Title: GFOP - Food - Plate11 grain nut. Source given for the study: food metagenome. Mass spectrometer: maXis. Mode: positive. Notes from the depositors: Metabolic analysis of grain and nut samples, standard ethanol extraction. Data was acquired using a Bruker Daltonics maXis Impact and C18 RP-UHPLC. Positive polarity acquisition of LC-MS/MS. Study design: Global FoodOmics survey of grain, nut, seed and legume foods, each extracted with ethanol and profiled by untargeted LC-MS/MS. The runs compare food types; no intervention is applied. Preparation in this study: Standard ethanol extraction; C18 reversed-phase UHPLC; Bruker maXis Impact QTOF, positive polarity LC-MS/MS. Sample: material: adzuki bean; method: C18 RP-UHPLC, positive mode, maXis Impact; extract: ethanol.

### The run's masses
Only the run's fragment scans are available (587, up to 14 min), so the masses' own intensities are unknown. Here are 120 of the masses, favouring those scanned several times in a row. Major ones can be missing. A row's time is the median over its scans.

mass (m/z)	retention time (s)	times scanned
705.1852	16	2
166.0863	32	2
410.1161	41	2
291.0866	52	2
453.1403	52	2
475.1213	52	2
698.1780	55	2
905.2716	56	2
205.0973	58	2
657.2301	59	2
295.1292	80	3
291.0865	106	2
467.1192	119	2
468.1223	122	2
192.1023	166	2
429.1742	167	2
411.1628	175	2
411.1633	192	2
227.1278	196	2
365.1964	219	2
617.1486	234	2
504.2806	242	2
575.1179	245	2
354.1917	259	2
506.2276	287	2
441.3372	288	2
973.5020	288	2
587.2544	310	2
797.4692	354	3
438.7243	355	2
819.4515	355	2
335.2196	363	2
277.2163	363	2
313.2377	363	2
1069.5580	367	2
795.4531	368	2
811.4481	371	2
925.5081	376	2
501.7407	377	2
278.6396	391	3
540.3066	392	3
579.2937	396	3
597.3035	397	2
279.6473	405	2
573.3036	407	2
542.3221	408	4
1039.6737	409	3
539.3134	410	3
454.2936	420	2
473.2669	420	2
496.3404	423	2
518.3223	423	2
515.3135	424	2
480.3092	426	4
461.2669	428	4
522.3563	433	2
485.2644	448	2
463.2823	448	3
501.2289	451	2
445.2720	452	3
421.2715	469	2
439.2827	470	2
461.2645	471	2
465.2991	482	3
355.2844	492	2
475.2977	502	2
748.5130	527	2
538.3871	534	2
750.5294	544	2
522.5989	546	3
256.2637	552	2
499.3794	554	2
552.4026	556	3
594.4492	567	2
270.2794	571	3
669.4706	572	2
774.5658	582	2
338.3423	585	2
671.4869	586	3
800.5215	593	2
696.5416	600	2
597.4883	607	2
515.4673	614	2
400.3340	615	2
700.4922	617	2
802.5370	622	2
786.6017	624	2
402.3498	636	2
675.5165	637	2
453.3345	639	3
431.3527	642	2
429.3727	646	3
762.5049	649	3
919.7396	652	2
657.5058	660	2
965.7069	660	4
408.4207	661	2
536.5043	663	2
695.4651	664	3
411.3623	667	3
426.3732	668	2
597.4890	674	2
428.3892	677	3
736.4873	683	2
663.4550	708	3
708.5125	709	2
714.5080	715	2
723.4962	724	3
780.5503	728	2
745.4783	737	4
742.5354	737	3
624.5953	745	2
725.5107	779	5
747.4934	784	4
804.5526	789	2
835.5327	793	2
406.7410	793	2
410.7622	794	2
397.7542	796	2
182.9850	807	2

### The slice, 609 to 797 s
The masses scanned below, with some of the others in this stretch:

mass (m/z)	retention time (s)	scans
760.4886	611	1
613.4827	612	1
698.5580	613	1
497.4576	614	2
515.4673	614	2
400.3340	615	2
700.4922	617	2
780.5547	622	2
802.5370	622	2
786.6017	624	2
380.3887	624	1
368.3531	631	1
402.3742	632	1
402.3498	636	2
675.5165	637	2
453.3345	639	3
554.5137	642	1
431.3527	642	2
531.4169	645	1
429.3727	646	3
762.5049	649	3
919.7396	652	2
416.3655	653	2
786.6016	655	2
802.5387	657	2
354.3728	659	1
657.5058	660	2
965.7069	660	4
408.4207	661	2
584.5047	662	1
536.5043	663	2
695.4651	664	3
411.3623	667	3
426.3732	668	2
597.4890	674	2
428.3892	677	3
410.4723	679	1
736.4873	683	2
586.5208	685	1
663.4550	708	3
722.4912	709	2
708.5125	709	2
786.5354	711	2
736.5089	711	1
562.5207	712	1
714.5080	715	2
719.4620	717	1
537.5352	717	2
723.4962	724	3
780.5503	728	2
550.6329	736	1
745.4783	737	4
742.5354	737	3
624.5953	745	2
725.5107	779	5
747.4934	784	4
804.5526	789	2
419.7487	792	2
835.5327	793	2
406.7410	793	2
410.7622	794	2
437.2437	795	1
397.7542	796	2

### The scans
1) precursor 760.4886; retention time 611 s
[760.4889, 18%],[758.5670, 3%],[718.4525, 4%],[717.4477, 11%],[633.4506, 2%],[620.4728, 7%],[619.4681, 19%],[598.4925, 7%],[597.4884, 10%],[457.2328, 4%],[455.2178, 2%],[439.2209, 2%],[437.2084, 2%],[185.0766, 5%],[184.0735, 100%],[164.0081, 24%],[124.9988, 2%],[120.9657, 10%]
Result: The ion is C41H72NNaO8P+. Estimated probability 0.98. Class: Glycerophospholipids.
Annotated peaks:
m/z 164.0081 C2H8NNaO4P+
m/z 597.4884 C39H65O4+ loss of C2H7NNaO4P
m/z 717.4477 C39H67NaO8P+ loss of C2H5N
m/z 760.4889 precursor

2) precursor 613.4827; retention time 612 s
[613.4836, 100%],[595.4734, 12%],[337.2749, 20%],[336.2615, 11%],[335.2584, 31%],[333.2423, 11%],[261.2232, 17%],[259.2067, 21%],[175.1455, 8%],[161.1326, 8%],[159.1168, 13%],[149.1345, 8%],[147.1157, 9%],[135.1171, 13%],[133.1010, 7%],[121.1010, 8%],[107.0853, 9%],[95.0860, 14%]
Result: C39H65O5+; most likely C39H64O5 as [M+H]+. No structure assigned.

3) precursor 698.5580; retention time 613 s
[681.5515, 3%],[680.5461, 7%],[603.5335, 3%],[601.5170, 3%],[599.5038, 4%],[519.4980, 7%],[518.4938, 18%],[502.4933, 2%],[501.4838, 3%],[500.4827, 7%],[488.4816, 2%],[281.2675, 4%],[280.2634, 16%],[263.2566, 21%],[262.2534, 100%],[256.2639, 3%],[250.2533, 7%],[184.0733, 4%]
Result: C40H76NO8+; most likely C40H75NO8 as [M+H]+. No structure assigned. Estimated probability 0.99. Class: Sphingolipids.
Annotated peaks:
m/z 250.2533 C17H32N+
m/z 262.2534 C18H32N+
m/z 280.2634 C18H34NO+
m/z 500.4827 C34H62NO+ loss of C6H14O7
m/z 518.4938 C34H64NO2+ loss of C6H12O6
m/z 599.5038 C39H67O4+
m/z 680.5461 C40H74NO7+ loss of H2O

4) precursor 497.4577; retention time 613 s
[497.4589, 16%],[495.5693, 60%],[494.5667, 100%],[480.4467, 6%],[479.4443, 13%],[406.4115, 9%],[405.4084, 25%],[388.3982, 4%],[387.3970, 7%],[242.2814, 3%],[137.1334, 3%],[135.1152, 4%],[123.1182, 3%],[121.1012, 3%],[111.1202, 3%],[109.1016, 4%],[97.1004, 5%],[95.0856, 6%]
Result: Best ion formula, uncertain: C31H61O4+. This ion alone may not settle the call. Some main peaks are unassigned, so the spectrum may be mixed.

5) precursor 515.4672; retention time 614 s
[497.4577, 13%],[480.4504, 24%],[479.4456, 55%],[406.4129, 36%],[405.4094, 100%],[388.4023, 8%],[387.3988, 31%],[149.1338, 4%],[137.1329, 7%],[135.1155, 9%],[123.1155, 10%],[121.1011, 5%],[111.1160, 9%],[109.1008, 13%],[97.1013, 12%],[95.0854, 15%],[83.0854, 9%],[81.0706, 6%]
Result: C31H63O5+; most likely C31H62O5 as [M+H]+. No structure assigned. Estimated probability 0.99.
Annotated peaks:
m/z 81.0706 C6H9+
m/z 83.0854 C6H11+
m/z 95.0854 C7H11+
m/z 97.1013 C7H13+
m/z 109.1008 C8H13+
m/z 111.1160 C8H15+
m/z 121.1011 C9H13+
m/z 137.1329 C10H17+
m/z 387.3988 C28H51+
m/z 405.4094 C28H53O+
m/z 479.4456 C31H59O3+ loss of 2 H2O
m/z 497.4577 C31H61O4+ loss of H2O

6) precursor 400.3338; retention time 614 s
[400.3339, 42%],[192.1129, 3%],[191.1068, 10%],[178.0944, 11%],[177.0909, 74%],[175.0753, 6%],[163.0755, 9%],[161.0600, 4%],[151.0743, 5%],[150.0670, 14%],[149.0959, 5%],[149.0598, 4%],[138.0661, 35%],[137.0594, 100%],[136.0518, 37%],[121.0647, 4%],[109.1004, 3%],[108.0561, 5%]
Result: By mass alone: 149.0959 C10H13O+, 138.0661 C6H8N3O+. Formula: undetermined. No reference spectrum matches.

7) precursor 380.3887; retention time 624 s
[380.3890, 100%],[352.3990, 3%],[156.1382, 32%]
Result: The ion is C25H50NO+. A better scan would help confirm this. Estimated probability 0.94.
Structure candidates for C25H49NO [M+H]+, most likely first:
N-[(Z)-octadec-9-enyl]heptanamide, CCCCCCCCC=CCCCCCCCCNC(=O)CCCCCC, p=19%
N-propyldocos-13-enamide, CCCCCCCCC=CCCCCCCCCCCCC(=O)NCCC, p=3%
not listed, p=78%
Annotated peaks:
m/z 156.1382 C9H18NO+
m/z 380.3890 precursor

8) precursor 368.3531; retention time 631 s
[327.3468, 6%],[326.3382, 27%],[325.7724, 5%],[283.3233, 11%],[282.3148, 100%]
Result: C23H46NO2+; most likely C23H45NO2 as [M+H]+. No structure assigned. Estimated probability 0.74.
Annotated peaks:
m/z 282.3148 C19H40N+ loss of C4H6O2

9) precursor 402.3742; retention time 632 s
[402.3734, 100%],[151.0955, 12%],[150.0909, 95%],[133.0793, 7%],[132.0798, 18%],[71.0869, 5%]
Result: By mass alone: 150.0909 C9H12NO+. Tentative formulas, best first: C27H48NO+ 0.34. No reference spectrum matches.

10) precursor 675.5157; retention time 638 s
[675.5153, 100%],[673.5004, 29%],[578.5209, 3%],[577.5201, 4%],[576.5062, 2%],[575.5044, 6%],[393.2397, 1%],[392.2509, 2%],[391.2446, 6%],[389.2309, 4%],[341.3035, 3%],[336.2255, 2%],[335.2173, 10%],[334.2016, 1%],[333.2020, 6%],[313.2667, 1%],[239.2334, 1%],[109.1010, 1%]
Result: C39H72NaO7+; most likely C39H72O7 as [M+Na]+. No structure assigned.

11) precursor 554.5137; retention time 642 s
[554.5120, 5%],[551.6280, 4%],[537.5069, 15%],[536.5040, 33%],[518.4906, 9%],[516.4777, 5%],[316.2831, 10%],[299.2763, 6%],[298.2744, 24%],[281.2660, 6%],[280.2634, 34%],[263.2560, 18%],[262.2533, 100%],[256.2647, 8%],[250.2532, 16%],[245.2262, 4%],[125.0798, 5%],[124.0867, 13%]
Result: Tentatively the lipid Cer 34:1;O3 (C34H67NO4, [M+H]+). Estimated probability 0.61.
Annotated peaks:
m/z 250.2532 C17H32N+
m/z 262.2533 C18H32N+
m/z 280.2634 C18H34NO+
m/z 298.2744 C18H36NO2+
m/z 536.5040 C34H66NO3+ loss of H2O
m/z 554.5120 precursor

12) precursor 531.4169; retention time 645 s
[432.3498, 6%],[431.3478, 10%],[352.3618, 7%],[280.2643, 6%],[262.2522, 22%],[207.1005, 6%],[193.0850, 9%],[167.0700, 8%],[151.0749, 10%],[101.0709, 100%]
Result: By mass alone: 101.0709 C4H9N2O+. Tentative formulas, best first: C32H55N2O4+ 0.28. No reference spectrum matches.

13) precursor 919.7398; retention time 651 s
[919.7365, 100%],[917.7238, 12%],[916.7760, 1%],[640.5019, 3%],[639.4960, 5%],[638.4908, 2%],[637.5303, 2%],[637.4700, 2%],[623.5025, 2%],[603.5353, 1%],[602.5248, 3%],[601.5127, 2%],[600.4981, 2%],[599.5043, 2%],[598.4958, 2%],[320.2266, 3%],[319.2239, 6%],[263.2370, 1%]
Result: Best ion formula, uncertain: C57H100NaO7+. Estimated probability 0.90. Class: Glycerolipids.
Annotated peaks:
m/z 263.2370 C18H31O+
m/z 319.2239 C18H32NaO3+
m/z 598.4958 C39H66O4+•
m/z 599.5043 C39H67O4+
m/z 603.5353 C39H71O4+
m/z 638.4908 C41H66O5+•
m/z 639.4960 C39H68NaO5+
m/z 640.5019 C39H69NaO5+•
m/z 919.7365 precursor

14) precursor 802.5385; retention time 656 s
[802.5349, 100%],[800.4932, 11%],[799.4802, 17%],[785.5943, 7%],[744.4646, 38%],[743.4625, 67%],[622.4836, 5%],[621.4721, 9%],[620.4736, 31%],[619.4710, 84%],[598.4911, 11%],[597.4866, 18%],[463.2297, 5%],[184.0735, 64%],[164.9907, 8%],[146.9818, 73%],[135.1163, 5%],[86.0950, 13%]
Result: C44H78NNaO8P+; most likely C44H78NO8P as [M+Na]+. No structure assigned. Estimated probability 0.89. Class: Glycerophospholipids.
Annotated peaks:
m/z 135.1163 C10H15+
m/z 146.9818 C2H5NaO4P+
m/z 598.4911 C37H67NaO4+•
m/z 622.4836 C40H64NO4+
m/z 743.4625 C41H69NaO8P+ loss of C3H9N
m/z 802.5349 precursor

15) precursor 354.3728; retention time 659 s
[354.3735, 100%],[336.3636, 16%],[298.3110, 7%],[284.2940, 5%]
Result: C23H48NO+; most likely C23H47NO as [M+H]+. No structure assigned.

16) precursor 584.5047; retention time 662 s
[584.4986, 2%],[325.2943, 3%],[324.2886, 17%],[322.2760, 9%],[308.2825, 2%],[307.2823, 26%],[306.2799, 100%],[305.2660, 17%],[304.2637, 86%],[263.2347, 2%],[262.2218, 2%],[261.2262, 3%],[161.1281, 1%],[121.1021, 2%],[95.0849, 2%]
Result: C38H66NO3+; most likely C38H65NO3 as [M+H]+. No structure assigned. Estimated probability 0.84. Class: Fatty Acyls.
Structure candidates for C38H65NO3 [M+H]+, most likely first:
CCC=CCC=CCC=CCCCCCCCC(=O)NCCOC(=O)CCCCCCCC=CCC=CCCCCC (in silico), p=11%
not listed, p=89%
Annotated peaks:
m/z 304.2637 C20H34NO+
m/z 306.2799 C20H36NO+
m/z 584.4986 precursor

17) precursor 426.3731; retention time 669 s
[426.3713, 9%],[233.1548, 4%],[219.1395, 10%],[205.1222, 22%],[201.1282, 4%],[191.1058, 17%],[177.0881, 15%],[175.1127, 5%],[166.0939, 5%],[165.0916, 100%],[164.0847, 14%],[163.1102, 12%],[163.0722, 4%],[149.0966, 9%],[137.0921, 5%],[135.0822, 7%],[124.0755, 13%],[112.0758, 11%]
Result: The ion is C29H48NO+. A better scan would help confirm this. Some main peaks are unassigned, so the spectrum may be mixed.

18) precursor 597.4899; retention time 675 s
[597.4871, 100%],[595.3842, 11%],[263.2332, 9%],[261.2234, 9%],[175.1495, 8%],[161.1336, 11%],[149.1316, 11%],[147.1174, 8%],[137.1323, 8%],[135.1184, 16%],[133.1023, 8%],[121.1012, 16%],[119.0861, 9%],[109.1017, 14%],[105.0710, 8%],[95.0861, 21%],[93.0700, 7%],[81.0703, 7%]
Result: The ion is C39H65O4+. A better scan would help confirm this.

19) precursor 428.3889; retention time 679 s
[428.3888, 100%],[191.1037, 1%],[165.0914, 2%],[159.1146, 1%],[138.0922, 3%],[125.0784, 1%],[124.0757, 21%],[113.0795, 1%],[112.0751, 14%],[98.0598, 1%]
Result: C29H50NO+; most likely C29H49NO as [M+H]+. No structure assigned. Estimated probability 0.87. Class: Steroids and steroid derivatives.
Structure candidates for C29H49NO [M+H]+, most likely first:
CCC(CCC(C)C1CCC2C3CCC4=CC(=NO)CCC4(C)C3CCC12C)C(C)C, p=17%
CCCC1C=C2NC(=O)CCC2(C)C2CCC3(C)C(C(C)CCCC(C)C)CCC3C12, p=8%
CCC1C=C2N(C)C(=O)CCC2(C)C2CCC3(C)C(C(C)CCCC(C)C)CCC3C12, p=5%
not listed, p=70%
Annotated peaks:
m/z 98.0598 C5H8NO+
m/z 112.0751 C6H10NO+
m/z 124.0757 C7H10NO+
m/z 138.0922 C8H12NO+
m/z 428.3888 precursor

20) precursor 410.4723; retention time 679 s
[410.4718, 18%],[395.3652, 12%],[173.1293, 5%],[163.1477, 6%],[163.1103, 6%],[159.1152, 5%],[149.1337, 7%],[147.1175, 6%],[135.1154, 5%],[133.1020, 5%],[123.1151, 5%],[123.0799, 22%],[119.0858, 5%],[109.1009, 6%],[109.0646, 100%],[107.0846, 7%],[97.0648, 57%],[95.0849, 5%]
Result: By mass alone: 163.1477 C12H19+, 123.0799 C8H11O+, 109.1009 C8H13+, 109.0646 C7H9O+, 97.0648 C6H9O+. Formula: undetermined. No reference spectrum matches.

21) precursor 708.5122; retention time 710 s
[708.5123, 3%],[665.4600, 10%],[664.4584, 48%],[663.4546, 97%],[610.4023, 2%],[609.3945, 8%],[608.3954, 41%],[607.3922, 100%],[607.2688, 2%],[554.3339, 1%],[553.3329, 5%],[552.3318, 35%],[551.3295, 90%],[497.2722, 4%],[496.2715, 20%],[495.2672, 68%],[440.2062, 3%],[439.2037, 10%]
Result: Mass differences fit C2H7N to 663.4546. Tentative formulas, best first: C44H71NO4P+ 0.17. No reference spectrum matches.

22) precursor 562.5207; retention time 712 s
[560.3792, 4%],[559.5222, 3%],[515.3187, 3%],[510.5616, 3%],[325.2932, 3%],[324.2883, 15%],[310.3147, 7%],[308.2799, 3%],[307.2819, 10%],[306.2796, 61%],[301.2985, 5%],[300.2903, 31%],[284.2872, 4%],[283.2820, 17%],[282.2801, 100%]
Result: C36H68NO3+; most likely C36H67NO3 as [M+H]+. No structure assigned.

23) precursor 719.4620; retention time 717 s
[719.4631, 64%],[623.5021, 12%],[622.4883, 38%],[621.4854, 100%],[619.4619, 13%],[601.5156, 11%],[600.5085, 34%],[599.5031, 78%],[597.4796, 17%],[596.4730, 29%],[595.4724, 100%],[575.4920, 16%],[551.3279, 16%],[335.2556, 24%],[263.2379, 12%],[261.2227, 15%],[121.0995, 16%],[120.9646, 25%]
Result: C39H69NaO8P+; most likely C39H69O8P as [M+Na]+. No structure assigned.

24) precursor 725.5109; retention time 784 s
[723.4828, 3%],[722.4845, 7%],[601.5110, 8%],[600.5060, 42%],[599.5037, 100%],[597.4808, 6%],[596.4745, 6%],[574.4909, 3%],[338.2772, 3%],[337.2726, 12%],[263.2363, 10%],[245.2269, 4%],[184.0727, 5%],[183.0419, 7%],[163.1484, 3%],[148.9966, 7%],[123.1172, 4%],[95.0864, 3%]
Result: C41H74O8P+; most likely C41H73O8P as [M+H]+. No structure assigned. Estimated probability 0.98.
Annotated peaks:
m/z 183.0419 C5H12O5P+
m/z 263.2363 C18H31O+
m/z 599.5037 C39H67O4+ loss of C2H7O4P

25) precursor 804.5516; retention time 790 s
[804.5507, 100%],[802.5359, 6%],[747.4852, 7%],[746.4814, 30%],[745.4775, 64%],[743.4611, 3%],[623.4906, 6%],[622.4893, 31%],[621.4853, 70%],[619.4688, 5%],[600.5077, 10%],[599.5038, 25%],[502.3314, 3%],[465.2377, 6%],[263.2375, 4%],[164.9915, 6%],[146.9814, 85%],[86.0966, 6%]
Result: C44H80NNaO8P+; most likely C44H80NO8P as [M+Na]+. No structure assigned. Estimated probability 0.81. Class: Glycerophospholipids.
Annotated peaks:
m/z 86.0966 C5H12N+
m/z 146.9814 C2H5NaO4P+
m/z 164.9915 C2H7NaO5P+
m/z 263.2375 C18H31O+
m/z 465.2377 C23H39NaO6P+
m/z 599.5038 C39H67O4+
m/z 745.4775 C41H71NaO8P+ loss of C3H9N
m/z 804.5507 precursor

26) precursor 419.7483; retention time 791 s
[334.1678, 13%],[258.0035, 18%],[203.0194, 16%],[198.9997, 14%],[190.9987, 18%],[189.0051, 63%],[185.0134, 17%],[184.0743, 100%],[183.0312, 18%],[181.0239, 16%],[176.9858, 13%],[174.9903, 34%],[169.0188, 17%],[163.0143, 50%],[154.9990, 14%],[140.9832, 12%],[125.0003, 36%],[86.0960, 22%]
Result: By mass alone: 86.0960 C5H12N+. Formula: undetermined. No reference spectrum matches.

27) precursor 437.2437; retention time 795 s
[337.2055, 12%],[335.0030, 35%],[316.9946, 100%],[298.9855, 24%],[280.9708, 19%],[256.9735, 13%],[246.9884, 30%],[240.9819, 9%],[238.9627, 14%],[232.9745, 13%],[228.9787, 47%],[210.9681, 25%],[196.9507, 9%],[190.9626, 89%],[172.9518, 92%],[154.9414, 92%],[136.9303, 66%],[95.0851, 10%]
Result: By mass alone: 95.0851 C7H11+. Formula: undetermined. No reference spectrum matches.

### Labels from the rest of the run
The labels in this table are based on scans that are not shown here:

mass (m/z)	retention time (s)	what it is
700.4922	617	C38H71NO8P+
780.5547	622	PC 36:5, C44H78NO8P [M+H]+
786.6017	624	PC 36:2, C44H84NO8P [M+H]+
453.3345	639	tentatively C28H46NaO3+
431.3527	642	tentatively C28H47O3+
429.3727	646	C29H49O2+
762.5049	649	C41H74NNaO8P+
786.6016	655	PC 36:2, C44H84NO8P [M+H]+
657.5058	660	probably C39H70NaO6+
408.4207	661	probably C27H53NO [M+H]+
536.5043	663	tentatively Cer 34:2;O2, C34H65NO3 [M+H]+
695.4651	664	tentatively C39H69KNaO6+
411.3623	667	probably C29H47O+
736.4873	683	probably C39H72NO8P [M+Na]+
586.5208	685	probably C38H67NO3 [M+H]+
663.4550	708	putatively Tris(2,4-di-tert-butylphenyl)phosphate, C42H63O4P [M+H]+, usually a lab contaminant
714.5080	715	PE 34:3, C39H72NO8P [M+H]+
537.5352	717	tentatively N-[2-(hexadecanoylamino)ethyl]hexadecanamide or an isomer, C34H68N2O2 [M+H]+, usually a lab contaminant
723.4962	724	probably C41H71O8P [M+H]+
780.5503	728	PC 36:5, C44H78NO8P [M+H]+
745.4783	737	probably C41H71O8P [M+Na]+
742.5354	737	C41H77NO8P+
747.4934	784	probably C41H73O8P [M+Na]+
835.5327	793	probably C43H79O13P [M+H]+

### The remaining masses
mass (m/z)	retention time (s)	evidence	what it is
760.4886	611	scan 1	C41H72NNaO8P+
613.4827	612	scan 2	probably C39H64O5 [M+H]+
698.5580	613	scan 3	probably C40H75NO8 [M+H]+
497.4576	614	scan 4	tentatively C31H61O4+ (the spectrum may be mixed)
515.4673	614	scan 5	probably C31H62O5 [M+H]+
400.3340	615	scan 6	unknown
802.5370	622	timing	probably [M+Na]+ of the molecule that gives 780.5547 (PC 36:5)
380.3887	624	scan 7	probably C25H50NO+
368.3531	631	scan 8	probably C23H45NO2 [M+H]+
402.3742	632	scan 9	unknown
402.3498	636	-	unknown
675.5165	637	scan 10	probably C39H72O7 [M+Na]+
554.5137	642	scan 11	tentatively Cer 34:1;O3, C34H67NO4 [M+H]+
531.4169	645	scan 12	unknown
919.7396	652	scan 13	tentatively C57H100NaO7+
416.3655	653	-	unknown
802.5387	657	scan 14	probably C44H78NO8P [M+Na]+
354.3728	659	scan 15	probably C23H47NO [M+H]+
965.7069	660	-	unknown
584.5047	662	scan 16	probably C38H65NO3 [M+H]+
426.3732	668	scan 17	probably C29H48NO+ (the spectrum may be mixed)
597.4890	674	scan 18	probably C39H65O4+
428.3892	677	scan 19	probably C29H49NO [M+H]+
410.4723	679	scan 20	unknown
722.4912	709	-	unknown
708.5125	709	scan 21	unknown
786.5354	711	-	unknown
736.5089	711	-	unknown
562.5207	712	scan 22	probably C36H67NO3 [M+H]+
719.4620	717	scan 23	probably C39H69O8P [M+Na]+
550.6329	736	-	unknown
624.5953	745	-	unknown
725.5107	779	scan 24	probably C41H73O8P [M+H]+
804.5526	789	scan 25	probably C44H80NO8P [M+Na]+
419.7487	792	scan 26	unknown
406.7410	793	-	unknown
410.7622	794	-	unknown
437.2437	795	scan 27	unknown
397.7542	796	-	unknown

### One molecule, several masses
- At 622 s, 2 masses probably come from one molecule, PC 36:5 (C44H78NO8P): 780.5547 [M+H]+ and 802.5370 [M+Na]+.